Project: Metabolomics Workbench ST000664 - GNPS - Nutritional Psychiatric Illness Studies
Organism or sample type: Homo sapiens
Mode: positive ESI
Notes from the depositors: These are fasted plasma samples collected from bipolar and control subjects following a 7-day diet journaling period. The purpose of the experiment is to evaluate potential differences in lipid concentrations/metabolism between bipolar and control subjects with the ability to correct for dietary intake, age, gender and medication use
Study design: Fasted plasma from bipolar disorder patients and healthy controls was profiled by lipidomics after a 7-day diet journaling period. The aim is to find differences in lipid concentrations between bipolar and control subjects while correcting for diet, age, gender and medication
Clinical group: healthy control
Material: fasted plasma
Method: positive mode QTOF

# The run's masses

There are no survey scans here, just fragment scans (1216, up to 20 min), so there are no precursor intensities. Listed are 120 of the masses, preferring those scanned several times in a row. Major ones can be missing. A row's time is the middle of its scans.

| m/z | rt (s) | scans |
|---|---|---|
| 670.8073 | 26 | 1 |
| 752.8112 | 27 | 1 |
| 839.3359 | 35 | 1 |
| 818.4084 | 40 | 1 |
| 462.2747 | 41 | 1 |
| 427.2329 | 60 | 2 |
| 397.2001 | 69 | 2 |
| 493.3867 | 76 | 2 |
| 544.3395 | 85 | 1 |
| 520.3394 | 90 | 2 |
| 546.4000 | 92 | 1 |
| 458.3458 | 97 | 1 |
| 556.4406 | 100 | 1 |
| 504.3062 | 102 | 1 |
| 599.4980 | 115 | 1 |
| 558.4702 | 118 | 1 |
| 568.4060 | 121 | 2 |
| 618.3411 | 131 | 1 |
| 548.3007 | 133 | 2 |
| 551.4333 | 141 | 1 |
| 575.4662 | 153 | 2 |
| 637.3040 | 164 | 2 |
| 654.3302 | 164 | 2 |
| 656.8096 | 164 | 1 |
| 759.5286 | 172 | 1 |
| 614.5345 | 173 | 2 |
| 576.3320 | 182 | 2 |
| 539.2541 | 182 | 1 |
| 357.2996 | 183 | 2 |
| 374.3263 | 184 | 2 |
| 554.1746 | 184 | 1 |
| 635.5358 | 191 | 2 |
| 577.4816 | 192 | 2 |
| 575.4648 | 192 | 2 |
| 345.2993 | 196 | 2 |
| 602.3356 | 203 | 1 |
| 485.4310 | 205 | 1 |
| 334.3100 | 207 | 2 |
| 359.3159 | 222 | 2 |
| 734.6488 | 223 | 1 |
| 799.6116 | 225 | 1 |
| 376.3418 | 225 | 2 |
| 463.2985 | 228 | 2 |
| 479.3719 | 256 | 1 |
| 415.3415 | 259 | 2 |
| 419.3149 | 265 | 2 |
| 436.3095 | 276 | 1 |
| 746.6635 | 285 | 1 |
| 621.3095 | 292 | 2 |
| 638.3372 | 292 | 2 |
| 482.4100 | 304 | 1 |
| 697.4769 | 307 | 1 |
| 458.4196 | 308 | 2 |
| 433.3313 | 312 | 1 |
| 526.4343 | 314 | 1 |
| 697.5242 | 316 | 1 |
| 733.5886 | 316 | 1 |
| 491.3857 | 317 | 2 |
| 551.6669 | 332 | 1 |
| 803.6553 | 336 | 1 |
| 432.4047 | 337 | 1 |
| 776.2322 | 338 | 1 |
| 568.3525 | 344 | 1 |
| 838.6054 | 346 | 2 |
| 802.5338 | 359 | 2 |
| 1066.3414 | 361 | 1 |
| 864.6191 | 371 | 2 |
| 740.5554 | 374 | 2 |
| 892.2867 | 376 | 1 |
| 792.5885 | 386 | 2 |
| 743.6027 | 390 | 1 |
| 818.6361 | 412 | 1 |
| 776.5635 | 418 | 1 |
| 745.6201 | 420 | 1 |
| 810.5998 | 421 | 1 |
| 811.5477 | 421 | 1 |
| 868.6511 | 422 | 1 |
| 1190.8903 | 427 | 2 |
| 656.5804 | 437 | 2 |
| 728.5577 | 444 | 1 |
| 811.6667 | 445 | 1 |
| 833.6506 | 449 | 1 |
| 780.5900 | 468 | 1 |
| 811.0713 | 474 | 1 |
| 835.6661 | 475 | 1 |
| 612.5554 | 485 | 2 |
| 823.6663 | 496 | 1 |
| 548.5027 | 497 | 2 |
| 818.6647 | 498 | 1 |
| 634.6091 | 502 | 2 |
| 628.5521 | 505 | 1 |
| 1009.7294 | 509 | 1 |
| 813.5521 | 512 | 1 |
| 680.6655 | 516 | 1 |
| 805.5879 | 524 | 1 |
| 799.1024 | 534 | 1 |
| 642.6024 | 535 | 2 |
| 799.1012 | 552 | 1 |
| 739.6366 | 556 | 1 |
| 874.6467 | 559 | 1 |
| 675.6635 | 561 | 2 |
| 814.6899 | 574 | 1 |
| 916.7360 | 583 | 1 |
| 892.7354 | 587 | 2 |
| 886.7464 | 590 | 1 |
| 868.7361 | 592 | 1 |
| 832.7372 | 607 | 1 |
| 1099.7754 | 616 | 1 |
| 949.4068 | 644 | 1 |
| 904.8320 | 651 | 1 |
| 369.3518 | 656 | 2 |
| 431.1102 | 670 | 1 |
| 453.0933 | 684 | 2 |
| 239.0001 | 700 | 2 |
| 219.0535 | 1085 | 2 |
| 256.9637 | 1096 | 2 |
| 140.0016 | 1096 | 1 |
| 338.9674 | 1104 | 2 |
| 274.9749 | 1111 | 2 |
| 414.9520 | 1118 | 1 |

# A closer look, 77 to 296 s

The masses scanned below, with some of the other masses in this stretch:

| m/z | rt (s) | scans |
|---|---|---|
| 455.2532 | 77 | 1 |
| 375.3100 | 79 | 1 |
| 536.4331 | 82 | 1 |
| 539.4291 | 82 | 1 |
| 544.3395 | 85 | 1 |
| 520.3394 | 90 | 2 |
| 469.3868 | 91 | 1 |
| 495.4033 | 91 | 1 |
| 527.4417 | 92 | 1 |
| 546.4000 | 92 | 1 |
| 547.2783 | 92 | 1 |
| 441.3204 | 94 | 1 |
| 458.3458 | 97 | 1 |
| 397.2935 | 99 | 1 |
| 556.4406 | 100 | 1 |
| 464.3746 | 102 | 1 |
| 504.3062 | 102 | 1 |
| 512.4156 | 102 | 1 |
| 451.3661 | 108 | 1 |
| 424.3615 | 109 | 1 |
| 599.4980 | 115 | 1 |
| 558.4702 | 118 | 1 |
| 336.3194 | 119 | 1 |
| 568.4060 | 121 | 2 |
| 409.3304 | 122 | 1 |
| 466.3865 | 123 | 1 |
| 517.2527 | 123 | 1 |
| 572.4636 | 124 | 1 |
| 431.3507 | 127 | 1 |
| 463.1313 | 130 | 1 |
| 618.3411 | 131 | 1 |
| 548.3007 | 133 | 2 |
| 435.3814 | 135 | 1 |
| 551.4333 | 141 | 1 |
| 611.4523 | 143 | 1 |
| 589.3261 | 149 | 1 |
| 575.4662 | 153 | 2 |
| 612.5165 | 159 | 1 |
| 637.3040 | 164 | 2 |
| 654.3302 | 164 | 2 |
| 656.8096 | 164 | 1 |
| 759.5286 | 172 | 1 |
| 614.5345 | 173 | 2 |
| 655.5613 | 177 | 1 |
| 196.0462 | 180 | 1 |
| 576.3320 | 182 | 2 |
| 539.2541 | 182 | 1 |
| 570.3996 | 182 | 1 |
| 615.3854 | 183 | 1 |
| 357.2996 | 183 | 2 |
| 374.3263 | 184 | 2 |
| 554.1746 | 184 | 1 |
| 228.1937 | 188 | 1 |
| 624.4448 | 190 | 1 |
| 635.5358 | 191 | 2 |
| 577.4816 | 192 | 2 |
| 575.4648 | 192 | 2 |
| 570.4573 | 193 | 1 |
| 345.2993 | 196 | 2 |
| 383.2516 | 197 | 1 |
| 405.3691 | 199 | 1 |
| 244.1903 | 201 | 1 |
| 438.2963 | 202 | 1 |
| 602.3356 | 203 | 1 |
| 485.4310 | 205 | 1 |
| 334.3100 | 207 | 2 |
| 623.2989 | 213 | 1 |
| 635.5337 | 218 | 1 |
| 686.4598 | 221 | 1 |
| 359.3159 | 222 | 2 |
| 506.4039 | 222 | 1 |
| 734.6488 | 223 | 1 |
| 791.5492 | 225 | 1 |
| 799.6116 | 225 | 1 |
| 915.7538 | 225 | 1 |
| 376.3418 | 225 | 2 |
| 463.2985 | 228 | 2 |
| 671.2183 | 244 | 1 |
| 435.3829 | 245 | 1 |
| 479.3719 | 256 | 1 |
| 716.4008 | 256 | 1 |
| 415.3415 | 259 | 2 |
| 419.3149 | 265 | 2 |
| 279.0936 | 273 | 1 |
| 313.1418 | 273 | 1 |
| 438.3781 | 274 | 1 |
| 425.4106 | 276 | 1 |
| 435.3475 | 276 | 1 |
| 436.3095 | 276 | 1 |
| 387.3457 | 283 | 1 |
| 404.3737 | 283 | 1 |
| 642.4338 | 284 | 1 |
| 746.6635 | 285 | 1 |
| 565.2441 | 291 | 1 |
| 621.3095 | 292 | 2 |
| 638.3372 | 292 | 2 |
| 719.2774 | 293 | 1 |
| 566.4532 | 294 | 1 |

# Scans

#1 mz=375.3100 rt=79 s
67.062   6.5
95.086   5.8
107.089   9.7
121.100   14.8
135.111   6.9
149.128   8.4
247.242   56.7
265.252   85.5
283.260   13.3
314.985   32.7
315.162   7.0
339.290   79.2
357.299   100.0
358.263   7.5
A weak lead: MG 18:0;O, C21H42O5, [M+H]+. (p = 0.66).
Peak formulas, by exact mass: m/z 95.086 C7H11+; m/z 247.242 C18H31+; m/z 265.252 C18H33O+; m/z 339.290 C21H39O3+ (2 H2O lost); m/z 357.299 C21H41O4+ (H2O lost)

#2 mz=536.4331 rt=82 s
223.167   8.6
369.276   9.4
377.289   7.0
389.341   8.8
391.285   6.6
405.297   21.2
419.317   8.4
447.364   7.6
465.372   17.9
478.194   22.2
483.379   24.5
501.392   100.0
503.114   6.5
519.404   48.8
Likely formula C32H54O5 ([M+NH4]+, ion C32H58NO5+). (p = 0.74).
Peak formulas, by exact mass: m/z 389.341 C26H45O2+ (C6H13NO3 lost); m/z 391.285 C24H39O4+ (C8H19NO lost); m/z 419.317 C26H43O4+ (C6H15NO lost); m/z 447.364 C32H47O+; m/z 465.372 C32H49O2+; m/z 501.392 C32H53O4+ (H2O + NH3 lost); m/z 519.404 C32H55O5+ (NH3 lost)

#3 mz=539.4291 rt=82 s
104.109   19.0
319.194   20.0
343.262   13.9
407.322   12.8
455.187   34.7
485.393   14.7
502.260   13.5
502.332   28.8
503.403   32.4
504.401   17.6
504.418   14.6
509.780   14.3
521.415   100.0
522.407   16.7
Best ion formula, uncertain: C32H59O6+. This scan alone may not settle the call.

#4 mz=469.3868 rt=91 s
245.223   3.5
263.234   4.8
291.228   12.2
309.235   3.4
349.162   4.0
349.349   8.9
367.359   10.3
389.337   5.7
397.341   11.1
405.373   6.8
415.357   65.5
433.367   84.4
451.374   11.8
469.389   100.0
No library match. No confident formula. Mass differences fit 2 H2O to 433.367, 3 H2O to 415.357.

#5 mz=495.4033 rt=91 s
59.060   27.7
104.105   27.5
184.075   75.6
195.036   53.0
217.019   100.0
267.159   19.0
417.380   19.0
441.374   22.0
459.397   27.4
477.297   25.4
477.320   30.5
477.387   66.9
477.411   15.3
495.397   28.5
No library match. No confident formula. Mass differences fit 3 H2O to 441.374. Low-mass fragments fit 59.060 C2H7N2+.

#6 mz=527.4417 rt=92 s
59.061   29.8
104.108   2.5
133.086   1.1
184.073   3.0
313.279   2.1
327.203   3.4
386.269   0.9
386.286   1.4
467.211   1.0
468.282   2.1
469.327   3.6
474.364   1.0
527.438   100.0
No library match. Tentative formulas, best first: C30H59N2O5+ 0.33. Low-mass fragments fit 104.108 C5H14NO+, 59.061 C2H7N2+.

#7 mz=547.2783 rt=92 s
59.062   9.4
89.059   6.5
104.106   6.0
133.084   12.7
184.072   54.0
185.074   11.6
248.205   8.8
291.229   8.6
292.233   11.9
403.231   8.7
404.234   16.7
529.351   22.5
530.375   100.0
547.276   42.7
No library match. No confident formula. Low-mass fragments fit 104.106 C5H14NO+, 89.059 C4H9O2+.

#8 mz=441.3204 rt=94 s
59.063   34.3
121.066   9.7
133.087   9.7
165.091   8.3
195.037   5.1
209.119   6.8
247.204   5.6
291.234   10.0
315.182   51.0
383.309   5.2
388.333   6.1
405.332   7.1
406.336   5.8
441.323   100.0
Best ion formula, uncertain: C25H45O6+. This scan alone may not settle the call.

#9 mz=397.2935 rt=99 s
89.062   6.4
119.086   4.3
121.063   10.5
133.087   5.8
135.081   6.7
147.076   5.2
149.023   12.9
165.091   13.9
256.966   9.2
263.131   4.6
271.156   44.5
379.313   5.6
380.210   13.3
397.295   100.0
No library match. No confident formula. Low-mass fragments fit 147.076 C5H11N2O3+, 133.087 C6H13O3+, 119.086 C9H11+.

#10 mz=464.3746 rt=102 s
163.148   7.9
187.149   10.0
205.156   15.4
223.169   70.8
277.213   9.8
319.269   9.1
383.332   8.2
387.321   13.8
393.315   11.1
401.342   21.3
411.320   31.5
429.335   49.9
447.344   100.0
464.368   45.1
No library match. No confident formula. Low-mass fragments fit 163.148 C12H19+.

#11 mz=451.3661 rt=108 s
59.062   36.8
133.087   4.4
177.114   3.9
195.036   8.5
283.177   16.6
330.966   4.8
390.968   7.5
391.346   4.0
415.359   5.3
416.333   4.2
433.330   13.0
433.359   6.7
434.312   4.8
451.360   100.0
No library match. No confident formula. Mass differences fit C2H4O2 to 391.346. Low-mass fragments fit 133.087 C6H13O3+.

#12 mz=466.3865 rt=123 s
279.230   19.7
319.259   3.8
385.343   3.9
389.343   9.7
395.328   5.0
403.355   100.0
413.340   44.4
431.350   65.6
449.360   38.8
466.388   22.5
A weak lead: FA 28:4;O2, C28H48O4, [M+NH4]+. (p = 0.59).
Peak formulas, by exact mass: m/z 389.343 C26H45O2+ (C2H7NO2 lost); m/z 403.355 C27H47O2+ (CH5NO2 lost); m/z 413.340 C28H45O2+ (2 H2O + NH3 lost); m/z 431.350 C28H47O3+ (H2O + NH3 lost); m/z 466.388 C28H52NO4+ precursor

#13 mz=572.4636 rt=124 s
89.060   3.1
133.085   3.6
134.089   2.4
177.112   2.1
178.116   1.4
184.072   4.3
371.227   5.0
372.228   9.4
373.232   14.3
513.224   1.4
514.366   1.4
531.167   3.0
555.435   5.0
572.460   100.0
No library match. No confident formula. Low-mass fragments fit 89.060 C4H9O2+.

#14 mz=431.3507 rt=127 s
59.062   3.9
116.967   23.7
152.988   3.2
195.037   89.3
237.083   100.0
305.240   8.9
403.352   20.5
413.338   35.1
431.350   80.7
Appears at about the same time as scan 12, and together they fit one molecule, C28H48O4, as [M+NH4]+ there and [M+H-H2O]+ here. That would make the ion C28H47O3+.

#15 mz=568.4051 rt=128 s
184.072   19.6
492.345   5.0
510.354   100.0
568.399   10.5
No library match. No confident formula.

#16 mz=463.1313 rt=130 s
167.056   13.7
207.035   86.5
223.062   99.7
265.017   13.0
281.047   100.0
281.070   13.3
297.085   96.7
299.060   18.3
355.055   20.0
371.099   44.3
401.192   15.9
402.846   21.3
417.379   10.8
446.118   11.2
Reads as siloxane background ion. (p = 0.95)

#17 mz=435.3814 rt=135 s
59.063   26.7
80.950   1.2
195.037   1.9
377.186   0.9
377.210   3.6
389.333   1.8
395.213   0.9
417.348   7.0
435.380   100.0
Best ion formula, uncertain: C23H51N2O5+. Another ion of the same compound would help confirm this.

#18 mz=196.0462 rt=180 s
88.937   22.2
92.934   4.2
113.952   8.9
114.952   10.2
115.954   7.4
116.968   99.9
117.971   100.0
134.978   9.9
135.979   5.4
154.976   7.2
Reads as inorganic or metal-containing ion. (p = 0.80)

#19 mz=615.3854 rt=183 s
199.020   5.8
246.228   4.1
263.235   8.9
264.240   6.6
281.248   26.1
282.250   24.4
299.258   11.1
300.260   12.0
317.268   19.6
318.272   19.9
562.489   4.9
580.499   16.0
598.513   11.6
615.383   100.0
Ion formula C34H56NaO8+; adduct and structure open. Another ion of the same compound would help confirm this.

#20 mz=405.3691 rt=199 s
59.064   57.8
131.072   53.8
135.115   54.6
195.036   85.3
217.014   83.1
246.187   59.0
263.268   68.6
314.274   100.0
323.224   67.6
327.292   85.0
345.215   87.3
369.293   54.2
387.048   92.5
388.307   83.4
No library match. No confident formula.

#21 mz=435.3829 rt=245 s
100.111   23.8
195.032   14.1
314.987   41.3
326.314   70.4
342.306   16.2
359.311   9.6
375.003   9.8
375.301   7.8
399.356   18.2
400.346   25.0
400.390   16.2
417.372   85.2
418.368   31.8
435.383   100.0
Best ion formula, uncertain: C28H51O3+.

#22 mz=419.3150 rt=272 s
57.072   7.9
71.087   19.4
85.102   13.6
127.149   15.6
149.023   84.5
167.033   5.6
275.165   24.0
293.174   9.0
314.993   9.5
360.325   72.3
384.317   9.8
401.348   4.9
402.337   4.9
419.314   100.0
[M+H]+ of C26H42O4; a weak lead is Diisononyl phthalate, CC(C)CCCCCCOC(=O)c1ccccc1C(=O)OCCCCCCC(C)C or something close to it. (p = 0.53). Class: Benzene and substituted derivatives.
Peak formulas, by exact mass: m/z 71.087 C5H11+; m/z 85.102 C6H13+; m/z 127.149 C9H19+; m/z 149.023 C8H5O3+; m/z 167.033 C8H7O4+; m/z 275.165 C17H23O3+ (C9H20O lost); m/z 293.174 C17H25O4+ (C9H18 lost); m/z 419.314 C26H43O4+ precursor

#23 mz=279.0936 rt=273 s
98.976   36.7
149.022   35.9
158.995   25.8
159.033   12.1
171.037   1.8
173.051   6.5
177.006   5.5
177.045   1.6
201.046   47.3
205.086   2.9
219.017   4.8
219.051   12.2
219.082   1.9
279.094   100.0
[M+H]+ of C18H15OP: Triphenylphosphine oxide, O=P(c1ccccc1)(c1ccccc1)c1ccccc1, or an isomer much like it.

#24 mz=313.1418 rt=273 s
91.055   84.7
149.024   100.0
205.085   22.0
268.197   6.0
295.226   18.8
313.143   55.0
[M+H]+ of C19H20O4; probably Benzyl butyl phthalate, CCCCOC(=O)c1ccccc1C(=O)OCc1ccccc1 or a near isomer. (p = 0.80). Class: Benzene and substituted derivatives.
Candidates for C19H20O4 [M+H]+, with the chance of each: 0.46 Benzyl butyl phthalate, CCCCOC(=O)c1ccccc1C(=O)OCc1ccccc1; 0.54 not listed
Peak formulas, by exact mass: m/z 91.055 C7H7+; m/z 149.024 C8H5O3+ (C11H16O lost); m/z 205.085 C12H13O3+ (C7H8O lost); m/z 313.143 C19H21O4+ precursor

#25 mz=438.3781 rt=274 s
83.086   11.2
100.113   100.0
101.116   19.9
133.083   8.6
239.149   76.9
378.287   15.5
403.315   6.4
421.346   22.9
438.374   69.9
Best ion formula, uncertain: C23H52NO6+. This spectrum alone may not be enough to confirm it.

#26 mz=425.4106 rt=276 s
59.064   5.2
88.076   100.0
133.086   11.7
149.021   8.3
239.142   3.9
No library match. Tentative formulas, best first: C26H53N2O2+ 0.18. Low-mass fragments fit 88.076 C4H10NO+.

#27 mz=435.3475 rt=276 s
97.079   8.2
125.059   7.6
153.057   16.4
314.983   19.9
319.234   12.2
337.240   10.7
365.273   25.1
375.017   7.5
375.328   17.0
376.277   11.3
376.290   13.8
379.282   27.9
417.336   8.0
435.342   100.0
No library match. No confident formula. Mass differences fit C3H9N to 376.277, C2H4O2 to 375.328.

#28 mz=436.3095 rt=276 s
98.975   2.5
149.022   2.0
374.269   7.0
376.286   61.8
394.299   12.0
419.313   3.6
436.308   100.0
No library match. Tentative formulas, best first: C22H46NO5S+ 0.10. Mass differences fit C2H2O to 394.299.

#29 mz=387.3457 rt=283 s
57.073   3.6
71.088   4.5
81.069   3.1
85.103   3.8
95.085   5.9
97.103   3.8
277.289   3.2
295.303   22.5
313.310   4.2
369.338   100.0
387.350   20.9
Best ion formula, uncertain: C23H47O4+. This scan alone may not settle the call. (p = 0.66).
Peak formulas, by exact mass: m/z 95.085 C7H11+; m/z 313.310 C20H41O2+ (C3H6O2 lost); m/z 369.338 C23H45O3+ (H2O lost); m/z 387.350 C23H47O4+ precursor

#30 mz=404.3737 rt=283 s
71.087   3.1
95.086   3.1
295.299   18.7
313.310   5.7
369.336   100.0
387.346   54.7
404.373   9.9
A weak lead: MG 20:0, C23H46O4, [M+NH4]+. (p = 0.52).
Peak formulas, by exact mass: m/z 295.299 C20H39O+; m/z 313.310 C20H41O2+ (C3H9NO2 lost); m/z 369.336 C23H45O3+ (H2O + NH3 lost); m/z 387.346 C23H47O4+ (NH3 lost); m/z 404.373 C23H50NO4+ precursor

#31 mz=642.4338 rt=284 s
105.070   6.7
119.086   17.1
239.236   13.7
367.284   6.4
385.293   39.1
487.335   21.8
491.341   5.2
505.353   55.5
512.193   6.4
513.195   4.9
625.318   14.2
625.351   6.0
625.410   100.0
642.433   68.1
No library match. No confident formula. Mass differences fit NH3 to 625.410. Low-mass fragments fit 119.086 C9H11+, 105.070 C8H9+.

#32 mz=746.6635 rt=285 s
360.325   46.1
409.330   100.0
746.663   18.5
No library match. Tentative formulas, best first: C47H88NO5+ 0.63. Top candidate: [M+NH4]+ of C47H84O5. Under C47H88NO5+: peaks explained: 409.330 C25H45O4+, 360.325 C24H42NO+.

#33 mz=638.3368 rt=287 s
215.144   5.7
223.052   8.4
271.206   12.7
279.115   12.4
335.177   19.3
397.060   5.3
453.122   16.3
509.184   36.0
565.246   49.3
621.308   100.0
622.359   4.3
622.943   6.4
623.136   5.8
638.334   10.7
Best ion formula, uncertain: C33H54NO7P2+. (p = 0.59).
Candidates for C33H50O7P2 [M+NH4]+, with the chance of each: 0.39 CC(C)(C)c1ccc(OP2OCC3(CO2)COP(=O)(Oc2ccc(C(C)(C)C)cc2C(C)(C)C)OC3)c(C(C)(C)C)c1; 0.61 not listed
Peak formulas, by exact mass: m/z 215.144 C15H19O+; m/z 223.052 C11H12O3P+; m/z 271.206 C19H27O+; m/z 279.115 C15H20O3P+; m/z 397.060 C17H19O7P2+; m/z 453.122 C21H27O7P2+ (C12H27N lost); m/z 509.184 C25H35O7P2+ (C8H19N lost); m/z 565.246 C29H43O7P2+ (C4H11N lost); m/z 621.308 C33H51O7P2+ (NH3 lost); m/z 638.334 C33H54NO7P2+ precursor

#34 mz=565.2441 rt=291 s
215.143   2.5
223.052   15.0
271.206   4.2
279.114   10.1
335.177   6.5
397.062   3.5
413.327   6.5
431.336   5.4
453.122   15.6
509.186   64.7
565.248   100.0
Best ion formula, uncertain: C29H43O7P2+. (p = 0.58).
Peak formulas, by exact mass: m/z 223.052 C11H12O3P+; m/z 271.206 C19H27O+; m/z 279.114 C15H20O3P+; m/z 397.062 C17H19O7P2+ (C12H24 lost); m/z 453.122 C21H27O7P2+ (C8H16 lost); m/z 509.186 C25H35O7P2+ (C4H8 lost); m/z 565.248 C29H43O7P2+ precursor

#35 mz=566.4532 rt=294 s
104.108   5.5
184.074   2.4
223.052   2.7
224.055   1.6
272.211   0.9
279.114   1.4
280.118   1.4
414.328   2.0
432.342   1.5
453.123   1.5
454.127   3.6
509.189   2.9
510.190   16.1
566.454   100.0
Best ion formula, uncertain: C30H65NO6P+.

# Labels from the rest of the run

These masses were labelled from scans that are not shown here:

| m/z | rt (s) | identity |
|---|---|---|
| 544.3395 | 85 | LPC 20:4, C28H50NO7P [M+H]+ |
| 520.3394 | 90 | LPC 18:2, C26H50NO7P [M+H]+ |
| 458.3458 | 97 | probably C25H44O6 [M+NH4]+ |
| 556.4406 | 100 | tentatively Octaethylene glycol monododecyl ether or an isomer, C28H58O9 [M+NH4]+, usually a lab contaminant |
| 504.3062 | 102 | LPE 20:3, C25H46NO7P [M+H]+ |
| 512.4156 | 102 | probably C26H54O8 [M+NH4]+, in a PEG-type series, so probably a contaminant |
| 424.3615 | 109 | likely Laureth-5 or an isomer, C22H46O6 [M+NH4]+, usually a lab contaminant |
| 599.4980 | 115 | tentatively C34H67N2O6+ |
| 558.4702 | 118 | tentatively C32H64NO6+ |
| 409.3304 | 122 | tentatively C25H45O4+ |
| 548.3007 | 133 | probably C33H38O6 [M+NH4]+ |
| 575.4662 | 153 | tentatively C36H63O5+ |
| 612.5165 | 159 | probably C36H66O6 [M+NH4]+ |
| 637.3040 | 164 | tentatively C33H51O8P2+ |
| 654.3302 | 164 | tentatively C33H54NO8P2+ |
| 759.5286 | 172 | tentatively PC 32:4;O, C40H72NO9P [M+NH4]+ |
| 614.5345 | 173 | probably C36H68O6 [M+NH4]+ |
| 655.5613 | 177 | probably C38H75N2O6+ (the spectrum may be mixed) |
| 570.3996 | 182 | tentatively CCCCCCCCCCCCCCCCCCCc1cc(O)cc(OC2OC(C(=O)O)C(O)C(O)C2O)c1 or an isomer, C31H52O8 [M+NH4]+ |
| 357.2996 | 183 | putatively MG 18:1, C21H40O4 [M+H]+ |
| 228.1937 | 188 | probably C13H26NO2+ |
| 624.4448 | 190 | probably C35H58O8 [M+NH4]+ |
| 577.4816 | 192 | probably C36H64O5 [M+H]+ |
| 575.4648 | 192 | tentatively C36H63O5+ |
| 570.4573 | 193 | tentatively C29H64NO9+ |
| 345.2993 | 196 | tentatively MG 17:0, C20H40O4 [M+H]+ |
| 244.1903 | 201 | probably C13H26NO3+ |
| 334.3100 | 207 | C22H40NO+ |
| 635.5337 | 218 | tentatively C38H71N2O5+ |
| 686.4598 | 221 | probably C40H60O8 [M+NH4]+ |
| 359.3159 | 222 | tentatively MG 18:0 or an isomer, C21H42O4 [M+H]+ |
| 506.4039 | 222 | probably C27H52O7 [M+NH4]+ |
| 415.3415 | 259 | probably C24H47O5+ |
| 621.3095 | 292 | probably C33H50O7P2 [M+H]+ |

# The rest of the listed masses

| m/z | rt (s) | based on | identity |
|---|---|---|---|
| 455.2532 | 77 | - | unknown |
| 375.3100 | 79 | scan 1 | tentatively MG 18:0;O, C21H42O5 [M+H]+ |
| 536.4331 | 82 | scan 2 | probably C32H54O5 [M+NH4]+ |
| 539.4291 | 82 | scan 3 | tentatively C32H59O6+ |
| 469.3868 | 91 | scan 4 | unknown |
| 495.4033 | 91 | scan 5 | unknown |
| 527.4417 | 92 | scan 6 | unknown |
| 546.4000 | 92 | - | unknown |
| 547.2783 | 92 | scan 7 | unknown |
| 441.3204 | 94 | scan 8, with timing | probably [M+H]+ of the molecule that gives 458.3458 (C25H44O6) |
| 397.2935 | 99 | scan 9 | unknown |
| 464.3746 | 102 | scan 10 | unknown |
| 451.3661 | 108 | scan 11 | unknown |
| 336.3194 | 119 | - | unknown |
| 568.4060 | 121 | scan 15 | unknown |
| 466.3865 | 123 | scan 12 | tentatively FA 28:4;O2, C28H48O4 [M+NH4]+ |
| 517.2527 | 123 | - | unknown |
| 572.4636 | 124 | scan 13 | unknown |
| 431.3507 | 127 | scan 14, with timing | probably [M+H-H2O]+ of the molecule that gives 466.3865 (tentatively FA 28:4;O2) |
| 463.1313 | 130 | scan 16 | probably a siloxane background ion |
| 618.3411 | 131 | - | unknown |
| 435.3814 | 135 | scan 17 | tentatively C23H51N2O5+ |
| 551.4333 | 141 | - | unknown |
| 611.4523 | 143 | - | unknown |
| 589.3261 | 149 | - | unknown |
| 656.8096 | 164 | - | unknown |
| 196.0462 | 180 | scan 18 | probably an inorganic or metal-containing ion |
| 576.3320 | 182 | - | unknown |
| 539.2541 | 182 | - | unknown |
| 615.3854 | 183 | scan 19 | probably C34H56NaO8+ |
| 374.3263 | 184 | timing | probably [M+NH4]+ of the molecule that gives 357.2996 (putatively MG 18:1) |
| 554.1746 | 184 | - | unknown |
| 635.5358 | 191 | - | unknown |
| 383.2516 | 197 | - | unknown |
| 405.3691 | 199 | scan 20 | unknown |
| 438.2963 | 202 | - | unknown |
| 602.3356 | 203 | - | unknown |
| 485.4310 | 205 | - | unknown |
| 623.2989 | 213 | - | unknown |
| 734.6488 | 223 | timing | probably [2M+NH4]+ of the molecule that gives 359.3159 (tentatively MG 18:0 or an isomer) |
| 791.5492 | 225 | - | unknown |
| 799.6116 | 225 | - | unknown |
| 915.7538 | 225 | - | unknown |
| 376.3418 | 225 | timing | probably [M+NH4]+ of the molecule that gives 359.3159 (tentatively MG 18:0 or an isomer) |
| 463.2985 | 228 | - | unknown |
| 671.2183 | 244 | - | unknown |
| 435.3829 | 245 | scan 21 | tentatively C28H51O3+ |
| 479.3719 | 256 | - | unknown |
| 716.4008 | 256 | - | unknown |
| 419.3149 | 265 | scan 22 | tentatively Diisononyl phthalate or an isomer, C26H42O4 [M+H]+, usually a lab contaminant |
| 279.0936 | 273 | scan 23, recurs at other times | likely Triphenylphosphine oxide or an isomer, C18H15OP [M+H]+, usually a lab contaminant (perhaps background, or a peak's tail) |
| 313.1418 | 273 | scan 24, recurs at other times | likely Benzyl butyl phthalate or an isomer, C19H20O4 [M+H]+, usually a lab contaminant (perhaps background, or a peak's tail) |
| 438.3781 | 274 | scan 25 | tentatively C23H52NO6+ |
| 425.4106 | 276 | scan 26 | unknown |
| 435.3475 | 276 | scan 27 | unknown |
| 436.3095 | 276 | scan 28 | unknown |
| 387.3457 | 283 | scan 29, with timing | probably [M+H]+ of the molecule that gives 404.3737 (tentatively MG 20:0) |
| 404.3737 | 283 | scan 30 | tentatively MG 20:0, C23H46O4 [M+NH4]+ |
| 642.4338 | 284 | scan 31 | unknown |
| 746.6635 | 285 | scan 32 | unknown |
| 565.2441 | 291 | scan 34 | tentatively C29H43O7P2+ |
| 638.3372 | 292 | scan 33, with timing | probably [M+NH4]+ of the molecule that gives 621.3095 (C33H50O7P2) |
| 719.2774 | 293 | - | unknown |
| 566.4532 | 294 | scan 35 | tentatively C30H65NO6P+ |

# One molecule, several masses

- At 97 s, 2 masses probably come from one molecule, C25H44O6: 458.3458 [M+NH4]+ and 441.3204 [M+H]+.
- At 123 s, 2 masses probably come from one molecule, tentatively FA 28:4;O2 (C28H48O4): 466.3865 [M+NH4]+ and 431.3507 [M+H-H2O]+.
- At 183 s, 2 masses probably come from one molecule, putatively MG 18:1 (C21H40O4): 357.2996 [M+H]+ and 374.3263 [M+NH4]+.
- At 222 s, 3 masses probably come from one molecule, tentatively MG 18:0 or an isomer (C21H42O4): 359.3159 [M+H]+, 376.3418 [M+NH4]+ and 734.6488 [2M+NH4]+.
- At 283 s, 2 masses probably come from one molecule, tentatively MG 20:0 (C23H46O4): 404.3737 [M+NH4]+ and 387.3457 [M+H]+.
- At 292 s, 2 masses probably come from one molecule, C33H50O7P2: 621.3095 [M+H]+ and 638.3372 [M+NH4]+.